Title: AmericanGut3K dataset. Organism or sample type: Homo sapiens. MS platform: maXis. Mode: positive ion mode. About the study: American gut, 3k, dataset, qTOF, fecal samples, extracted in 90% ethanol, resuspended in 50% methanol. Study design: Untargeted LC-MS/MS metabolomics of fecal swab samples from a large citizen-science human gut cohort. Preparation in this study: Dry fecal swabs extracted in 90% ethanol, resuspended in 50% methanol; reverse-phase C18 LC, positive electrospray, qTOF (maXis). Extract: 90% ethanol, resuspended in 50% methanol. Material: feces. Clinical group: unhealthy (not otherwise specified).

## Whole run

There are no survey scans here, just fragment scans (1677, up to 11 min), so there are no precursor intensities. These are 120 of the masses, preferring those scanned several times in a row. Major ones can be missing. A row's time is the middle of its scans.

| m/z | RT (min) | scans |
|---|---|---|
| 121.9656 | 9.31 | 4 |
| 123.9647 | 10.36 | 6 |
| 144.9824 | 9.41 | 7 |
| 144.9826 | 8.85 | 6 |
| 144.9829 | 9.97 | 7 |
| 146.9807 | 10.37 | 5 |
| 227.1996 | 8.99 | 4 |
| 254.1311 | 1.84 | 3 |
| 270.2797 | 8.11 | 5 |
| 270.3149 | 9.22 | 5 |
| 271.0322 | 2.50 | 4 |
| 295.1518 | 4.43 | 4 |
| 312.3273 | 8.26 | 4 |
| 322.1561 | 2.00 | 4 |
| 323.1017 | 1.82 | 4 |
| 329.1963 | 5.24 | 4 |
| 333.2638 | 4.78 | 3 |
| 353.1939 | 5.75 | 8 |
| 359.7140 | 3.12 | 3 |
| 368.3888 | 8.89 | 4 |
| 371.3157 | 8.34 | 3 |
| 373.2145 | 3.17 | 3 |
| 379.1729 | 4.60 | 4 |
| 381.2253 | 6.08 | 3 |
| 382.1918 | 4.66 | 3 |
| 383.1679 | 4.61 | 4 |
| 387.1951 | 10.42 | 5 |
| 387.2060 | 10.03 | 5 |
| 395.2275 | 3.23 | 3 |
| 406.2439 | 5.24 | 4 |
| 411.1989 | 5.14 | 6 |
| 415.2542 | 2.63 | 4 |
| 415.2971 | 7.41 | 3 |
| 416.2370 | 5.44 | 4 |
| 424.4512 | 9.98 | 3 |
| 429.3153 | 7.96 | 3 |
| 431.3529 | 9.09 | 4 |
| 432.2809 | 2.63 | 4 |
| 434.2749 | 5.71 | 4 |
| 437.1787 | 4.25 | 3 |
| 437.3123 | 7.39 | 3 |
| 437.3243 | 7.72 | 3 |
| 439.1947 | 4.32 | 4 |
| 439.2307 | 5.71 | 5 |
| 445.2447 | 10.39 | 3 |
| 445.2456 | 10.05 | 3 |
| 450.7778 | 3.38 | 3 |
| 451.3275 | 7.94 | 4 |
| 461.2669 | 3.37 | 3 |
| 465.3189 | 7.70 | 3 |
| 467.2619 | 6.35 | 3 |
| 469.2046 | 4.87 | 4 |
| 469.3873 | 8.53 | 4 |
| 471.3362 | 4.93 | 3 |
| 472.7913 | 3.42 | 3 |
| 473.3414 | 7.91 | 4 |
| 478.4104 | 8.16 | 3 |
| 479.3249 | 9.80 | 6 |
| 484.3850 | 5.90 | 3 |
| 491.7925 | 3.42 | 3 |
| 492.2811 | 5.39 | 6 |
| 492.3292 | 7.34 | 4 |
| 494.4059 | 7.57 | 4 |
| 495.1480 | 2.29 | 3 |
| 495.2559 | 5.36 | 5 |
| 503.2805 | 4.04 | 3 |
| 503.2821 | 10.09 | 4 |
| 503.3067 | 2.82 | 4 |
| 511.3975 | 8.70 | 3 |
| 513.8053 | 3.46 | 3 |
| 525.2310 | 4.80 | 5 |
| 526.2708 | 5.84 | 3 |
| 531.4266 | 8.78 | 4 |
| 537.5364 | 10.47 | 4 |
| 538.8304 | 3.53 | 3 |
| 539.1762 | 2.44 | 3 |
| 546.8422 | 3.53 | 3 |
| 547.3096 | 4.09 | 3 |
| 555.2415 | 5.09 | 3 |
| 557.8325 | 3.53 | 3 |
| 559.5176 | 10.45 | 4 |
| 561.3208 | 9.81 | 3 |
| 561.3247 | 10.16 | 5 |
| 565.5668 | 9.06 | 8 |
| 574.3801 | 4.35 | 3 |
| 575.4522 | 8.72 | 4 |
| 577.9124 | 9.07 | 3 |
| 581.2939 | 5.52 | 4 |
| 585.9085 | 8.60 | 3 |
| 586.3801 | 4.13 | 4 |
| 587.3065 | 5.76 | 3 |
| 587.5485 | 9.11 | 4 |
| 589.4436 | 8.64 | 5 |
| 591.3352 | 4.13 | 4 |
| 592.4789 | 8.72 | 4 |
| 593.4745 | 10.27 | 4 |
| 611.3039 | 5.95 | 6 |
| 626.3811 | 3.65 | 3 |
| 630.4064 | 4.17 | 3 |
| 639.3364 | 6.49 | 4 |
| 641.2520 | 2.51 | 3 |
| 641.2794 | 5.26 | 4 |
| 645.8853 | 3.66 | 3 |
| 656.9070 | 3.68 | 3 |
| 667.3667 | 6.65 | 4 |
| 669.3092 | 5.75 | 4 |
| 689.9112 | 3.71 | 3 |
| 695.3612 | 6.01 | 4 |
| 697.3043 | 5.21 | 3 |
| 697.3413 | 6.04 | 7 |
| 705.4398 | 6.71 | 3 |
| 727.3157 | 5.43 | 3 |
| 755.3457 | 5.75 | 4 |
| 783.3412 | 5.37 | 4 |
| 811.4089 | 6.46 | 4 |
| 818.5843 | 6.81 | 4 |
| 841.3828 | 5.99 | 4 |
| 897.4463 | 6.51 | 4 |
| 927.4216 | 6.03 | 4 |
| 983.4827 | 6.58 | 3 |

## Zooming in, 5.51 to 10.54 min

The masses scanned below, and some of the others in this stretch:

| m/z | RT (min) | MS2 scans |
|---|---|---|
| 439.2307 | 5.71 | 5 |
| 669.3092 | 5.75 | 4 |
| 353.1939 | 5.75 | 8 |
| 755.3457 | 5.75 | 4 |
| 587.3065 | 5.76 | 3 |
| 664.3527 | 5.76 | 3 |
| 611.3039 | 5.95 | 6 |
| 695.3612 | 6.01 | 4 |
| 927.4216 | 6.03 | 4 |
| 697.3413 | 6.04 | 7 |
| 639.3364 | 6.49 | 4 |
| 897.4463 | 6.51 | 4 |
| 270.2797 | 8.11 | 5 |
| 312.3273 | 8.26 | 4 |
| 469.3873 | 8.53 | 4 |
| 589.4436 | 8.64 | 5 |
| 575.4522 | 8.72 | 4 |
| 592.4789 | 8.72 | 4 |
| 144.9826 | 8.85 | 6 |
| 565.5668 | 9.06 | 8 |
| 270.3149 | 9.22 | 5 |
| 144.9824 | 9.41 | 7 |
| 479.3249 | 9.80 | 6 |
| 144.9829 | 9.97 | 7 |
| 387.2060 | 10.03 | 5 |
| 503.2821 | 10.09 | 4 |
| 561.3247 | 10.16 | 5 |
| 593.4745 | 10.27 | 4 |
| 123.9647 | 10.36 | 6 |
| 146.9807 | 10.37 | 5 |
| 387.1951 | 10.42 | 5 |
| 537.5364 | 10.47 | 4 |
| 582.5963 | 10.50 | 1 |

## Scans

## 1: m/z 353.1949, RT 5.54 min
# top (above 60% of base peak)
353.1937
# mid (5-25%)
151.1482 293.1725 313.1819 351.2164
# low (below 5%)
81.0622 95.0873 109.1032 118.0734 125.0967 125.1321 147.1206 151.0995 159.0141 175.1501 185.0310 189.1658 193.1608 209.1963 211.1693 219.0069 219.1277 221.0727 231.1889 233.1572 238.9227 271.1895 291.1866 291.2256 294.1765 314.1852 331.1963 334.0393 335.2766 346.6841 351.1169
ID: The ion is C17H30NaO6+. This scan alone may not settle the call.

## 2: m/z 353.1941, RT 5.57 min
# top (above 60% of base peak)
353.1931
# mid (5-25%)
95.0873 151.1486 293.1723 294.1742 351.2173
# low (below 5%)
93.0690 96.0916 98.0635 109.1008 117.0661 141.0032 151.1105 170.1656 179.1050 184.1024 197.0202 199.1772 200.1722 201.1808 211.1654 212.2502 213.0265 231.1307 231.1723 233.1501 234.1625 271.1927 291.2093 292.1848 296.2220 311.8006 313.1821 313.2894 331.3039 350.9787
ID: Tentative composition C17H30NaO6+. This scan alone may not settle the call.

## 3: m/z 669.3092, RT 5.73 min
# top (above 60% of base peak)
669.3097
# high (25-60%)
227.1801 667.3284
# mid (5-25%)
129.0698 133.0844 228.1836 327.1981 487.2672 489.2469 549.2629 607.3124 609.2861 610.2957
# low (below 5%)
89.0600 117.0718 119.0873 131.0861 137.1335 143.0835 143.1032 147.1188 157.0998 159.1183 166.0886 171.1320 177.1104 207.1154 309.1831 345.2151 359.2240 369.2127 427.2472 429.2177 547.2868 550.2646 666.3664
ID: Tentative composition C31H50NaO14+. (p = 0.71).
Peaks:
- 669.3097: C31H50NaO14+ (precursor)
- 609.2861: C29H46NaO12+
- 549.2629: C27H42NaO10+
- 489.2469: C25H38NaO8+
- 427.2472: C24H36NaO5+
- 369.2127: C16H33O9+
- 227.1801: C17H23+
- 207.1154: C16H15+
- 131.0861: C10H11+
- 129.0698: C10H9+
- 89.0600: C4H9O2+

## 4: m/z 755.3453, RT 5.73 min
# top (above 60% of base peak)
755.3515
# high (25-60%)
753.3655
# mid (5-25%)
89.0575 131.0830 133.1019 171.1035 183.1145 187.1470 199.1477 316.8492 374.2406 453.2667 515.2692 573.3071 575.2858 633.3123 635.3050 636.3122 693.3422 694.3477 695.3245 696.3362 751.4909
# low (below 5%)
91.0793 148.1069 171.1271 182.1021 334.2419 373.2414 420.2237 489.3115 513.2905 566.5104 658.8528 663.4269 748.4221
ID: Losses from the precursor: C2H4O2 to 695.3245. By mass alone: 148.1069 C5H14N3O2+.

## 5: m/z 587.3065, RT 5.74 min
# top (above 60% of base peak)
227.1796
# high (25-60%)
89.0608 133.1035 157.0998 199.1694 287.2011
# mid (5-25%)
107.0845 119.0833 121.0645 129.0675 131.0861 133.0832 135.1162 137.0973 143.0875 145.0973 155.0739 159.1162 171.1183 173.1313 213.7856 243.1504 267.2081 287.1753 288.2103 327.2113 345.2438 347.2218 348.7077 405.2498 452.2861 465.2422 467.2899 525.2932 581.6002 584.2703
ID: Tentative composition C29H47O12+.

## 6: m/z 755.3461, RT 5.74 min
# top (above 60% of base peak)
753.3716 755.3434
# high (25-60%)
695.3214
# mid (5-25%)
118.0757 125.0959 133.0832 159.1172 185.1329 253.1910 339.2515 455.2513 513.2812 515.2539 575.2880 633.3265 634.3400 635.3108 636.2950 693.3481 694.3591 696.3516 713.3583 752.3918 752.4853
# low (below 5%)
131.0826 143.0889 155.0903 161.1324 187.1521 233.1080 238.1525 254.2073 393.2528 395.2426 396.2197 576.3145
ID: Tentative composition C35H56NaO16+. This ion alone may not settle the call.

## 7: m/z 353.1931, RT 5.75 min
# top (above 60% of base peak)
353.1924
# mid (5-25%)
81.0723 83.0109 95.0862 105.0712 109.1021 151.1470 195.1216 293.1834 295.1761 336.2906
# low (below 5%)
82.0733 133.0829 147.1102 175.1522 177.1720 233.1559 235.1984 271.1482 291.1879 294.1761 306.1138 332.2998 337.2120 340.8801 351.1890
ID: Tentative composition C17H30NaO6+.

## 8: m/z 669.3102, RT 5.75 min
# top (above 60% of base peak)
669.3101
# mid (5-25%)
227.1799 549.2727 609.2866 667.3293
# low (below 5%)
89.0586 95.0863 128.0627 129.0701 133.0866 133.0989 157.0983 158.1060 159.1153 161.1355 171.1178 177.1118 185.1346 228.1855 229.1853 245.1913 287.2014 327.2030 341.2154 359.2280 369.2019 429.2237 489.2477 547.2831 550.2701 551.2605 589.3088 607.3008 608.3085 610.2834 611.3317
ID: Tentative composition C31H50NaO14+. (p = 0.71).
Peaks:
- 669.3101: C31H50NaO14+ (precursor)
- 609.2866: C29H46NaO12+
- 550.2701: C27H43NaO10+•
- 547.2831: C28H44NaO9+
- 489.2477: C25H38NaO8+
- 429.2237: C23H34NaO6+
- 369.2019: C21H30NaO4+
- 341.2154: C15H33O8+
- 287.2014: C19H27O2+
- 227.1799: C17H23+
- 129.0701: C10H9+
- 128.0627: C10H8+•
- 95.0863: C7H11+
- 89.0586: C4H9O2+

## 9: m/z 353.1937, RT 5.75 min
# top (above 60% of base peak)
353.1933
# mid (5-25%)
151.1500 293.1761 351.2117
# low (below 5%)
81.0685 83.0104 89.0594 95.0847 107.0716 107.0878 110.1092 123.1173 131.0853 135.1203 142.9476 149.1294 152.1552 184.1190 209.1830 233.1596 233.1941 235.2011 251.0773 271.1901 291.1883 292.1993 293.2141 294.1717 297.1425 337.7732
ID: Tentative composition C17H30NaO6+.

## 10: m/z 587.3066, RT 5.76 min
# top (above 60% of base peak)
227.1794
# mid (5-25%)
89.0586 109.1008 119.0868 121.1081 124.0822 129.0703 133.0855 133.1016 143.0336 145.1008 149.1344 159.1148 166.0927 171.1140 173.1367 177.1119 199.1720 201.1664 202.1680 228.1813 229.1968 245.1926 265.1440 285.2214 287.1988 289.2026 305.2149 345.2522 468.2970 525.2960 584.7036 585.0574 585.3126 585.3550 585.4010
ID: Tentative composition C29H47O12+. (p = 0.54).
Peaks:
- 287.1988: C19H27O2+
- 285.2214: C20H29O+
- 265.1440: C15H21O4+
- 227.1794: C17H23+
- 145.1008: C11H13+
- 143.0336: C6H7O4+
- 129.0703: C10H9+
- 109.1008: C8H13+
- 89.0586: C4H9O2+

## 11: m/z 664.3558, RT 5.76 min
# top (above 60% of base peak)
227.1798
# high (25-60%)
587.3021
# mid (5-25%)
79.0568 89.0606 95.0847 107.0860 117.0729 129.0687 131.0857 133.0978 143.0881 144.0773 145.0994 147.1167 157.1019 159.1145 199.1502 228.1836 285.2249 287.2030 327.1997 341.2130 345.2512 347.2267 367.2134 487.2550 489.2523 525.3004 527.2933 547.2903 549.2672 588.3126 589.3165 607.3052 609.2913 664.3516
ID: Tentative composition C31H54NO14+. This ion alone may not settle the call. (p = 0.76).
Peaks:
- 664.3516: C31H54NO14+ (precursor)
- 588.3126: C29H48O12+•
- 587.3021: C29H47O12+
- 549.2672: C29H41O10+
- 547.2903: C30H43O9+
- 489.2523: C20H41O13+
- 487.2550: C24H39O10+
- 327.1997: C14H31O8+
- 227.1798: C17H23+
- 157.1019: C12H13+
- 147.1167: C11H15+
- 131.0857: C10H11+
- 129.0687: C10H9+
- 107.0860: C8H11+
- 95.0847: C7H11+

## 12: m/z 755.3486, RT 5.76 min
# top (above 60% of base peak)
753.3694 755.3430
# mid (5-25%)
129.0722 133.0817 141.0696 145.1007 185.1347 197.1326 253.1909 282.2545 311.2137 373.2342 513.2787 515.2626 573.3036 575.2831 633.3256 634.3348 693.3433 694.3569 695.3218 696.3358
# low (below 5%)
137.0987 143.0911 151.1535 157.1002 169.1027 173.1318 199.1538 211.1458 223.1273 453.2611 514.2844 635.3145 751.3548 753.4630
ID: Tentative composition C35H56NaO16+. This ion alone may not settle the call. (p = 0.55).
Peaks:
- 755.3430: C35H56NaO16+ (precursor)
- 695.3218: C33H52NaO14+
- 693.3433: C34H54NaO13+
- 575.2831: C29H44NaO10+
- 515.2626: C27H40NaO8+
- 513.2787: C28H42NaO7+
- 453.2611: C26H38NaO5+
- 197.1326: C15H17+
- 173.1318: C13H17+
- 157.1002: C12H13+
- 145.1007: C11H13+
- 141.0696: C11H9+

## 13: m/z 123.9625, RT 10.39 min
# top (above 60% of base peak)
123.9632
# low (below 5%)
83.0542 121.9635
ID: Reads as inorganic or metal-containing ion. This scan alone may not settle the call. (p = 0.60)

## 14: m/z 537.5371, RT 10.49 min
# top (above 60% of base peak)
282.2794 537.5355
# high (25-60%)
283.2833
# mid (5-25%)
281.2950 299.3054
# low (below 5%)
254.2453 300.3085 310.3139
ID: [M+H]+ of C34H68N2O2; a weak lead is N-[2-(hexadecanoylamino)ethyl]hexadecanamide, CCCCCCCCCCCCCCCC(=O)NCCNC(=O)CCCCCCCCCCCCCCC or something close to it. (p = 0.68). Class: Fatty Acyls.
Peaks:
- 537.5355: C34H69N2O2+ (precursor)
- 299.3054: C18H39N2O+
- 282.2794: C18H36NO+
- 281.2950: C18H37N2+

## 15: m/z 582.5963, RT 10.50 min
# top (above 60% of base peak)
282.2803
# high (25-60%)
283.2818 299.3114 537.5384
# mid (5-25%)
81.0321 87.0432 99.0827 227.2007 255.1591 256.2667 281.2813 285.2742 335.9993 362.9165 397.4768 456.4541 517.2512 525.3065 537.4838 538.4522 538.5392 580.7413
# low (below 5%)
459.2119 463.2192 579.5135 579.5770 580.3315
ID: Tentative composition C36H76N3O2+. This scan alone may not settle the call.

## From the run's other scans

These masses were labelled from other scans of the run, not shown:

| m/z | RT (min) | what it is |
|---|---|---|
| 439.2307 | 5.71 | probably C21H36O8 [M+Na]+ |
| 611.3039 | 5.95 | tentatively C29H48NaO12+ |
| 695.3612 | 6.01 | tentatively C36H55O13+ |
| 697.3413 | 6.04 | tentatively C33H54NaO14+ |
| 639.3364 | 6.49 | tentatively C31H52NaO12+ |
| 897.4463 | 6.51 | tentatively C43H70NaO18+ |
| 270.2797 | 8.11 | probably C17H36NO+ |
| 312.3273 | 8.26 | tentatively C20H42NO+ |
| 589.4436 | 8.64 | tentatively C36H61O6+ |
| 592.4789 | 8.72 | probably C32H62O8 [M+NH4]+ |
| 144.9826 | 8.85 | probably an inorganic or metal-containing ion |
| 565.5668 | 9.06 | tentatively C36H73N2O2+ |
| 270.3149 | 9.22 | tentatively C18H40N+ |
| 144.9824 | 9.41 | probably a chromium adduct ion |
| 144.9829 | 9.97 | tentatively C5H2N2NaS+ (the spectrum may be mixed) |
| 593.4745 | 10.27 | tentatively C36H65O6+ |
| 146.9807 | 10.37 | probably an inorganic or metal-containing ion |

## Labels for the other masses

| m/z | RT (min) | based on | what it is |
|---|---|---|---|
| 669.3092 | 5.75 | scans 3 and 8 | tentatively C31H50NaO14+ |
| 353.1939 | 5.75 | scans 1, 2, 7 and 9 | probably C17H30NaO6+ |
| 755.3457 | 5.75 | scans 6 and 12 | tentatively C35H56NaO16+ |
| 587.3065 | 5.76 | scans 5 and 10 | tentatively C29H47O12+ |
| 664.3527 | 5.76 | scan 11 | tentatively C31H54NO14+ |
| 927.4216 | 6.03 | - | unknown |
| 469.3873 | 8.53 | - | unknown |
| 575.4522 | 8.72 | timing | probably [M+H]+ of the molecule that gives 592.4789 (C32H62O8) |
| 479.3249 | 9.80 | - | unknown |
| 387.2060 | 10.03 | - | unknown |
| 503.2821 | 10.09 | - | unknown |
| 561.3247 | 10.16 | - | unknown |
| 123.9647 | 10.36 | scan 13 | probably an inorganic or metal-containing ion |
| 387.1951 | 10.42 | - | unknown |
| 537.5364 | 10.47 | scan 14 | tentatively N-[2-(hexadecanoylamino)ethyl]hexadecanamide or an isomer, C34H68N2O2 [M+H]+, usually a lab contaminant |
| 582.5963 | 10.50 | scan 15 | tentatively C36H76N3O2+ |

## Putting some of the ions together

- At 8.72 min, 2 masses probably come from one molecule, C32H62O8: 592.4789 [M+NH4]+ and 575.4522 [M+H]+.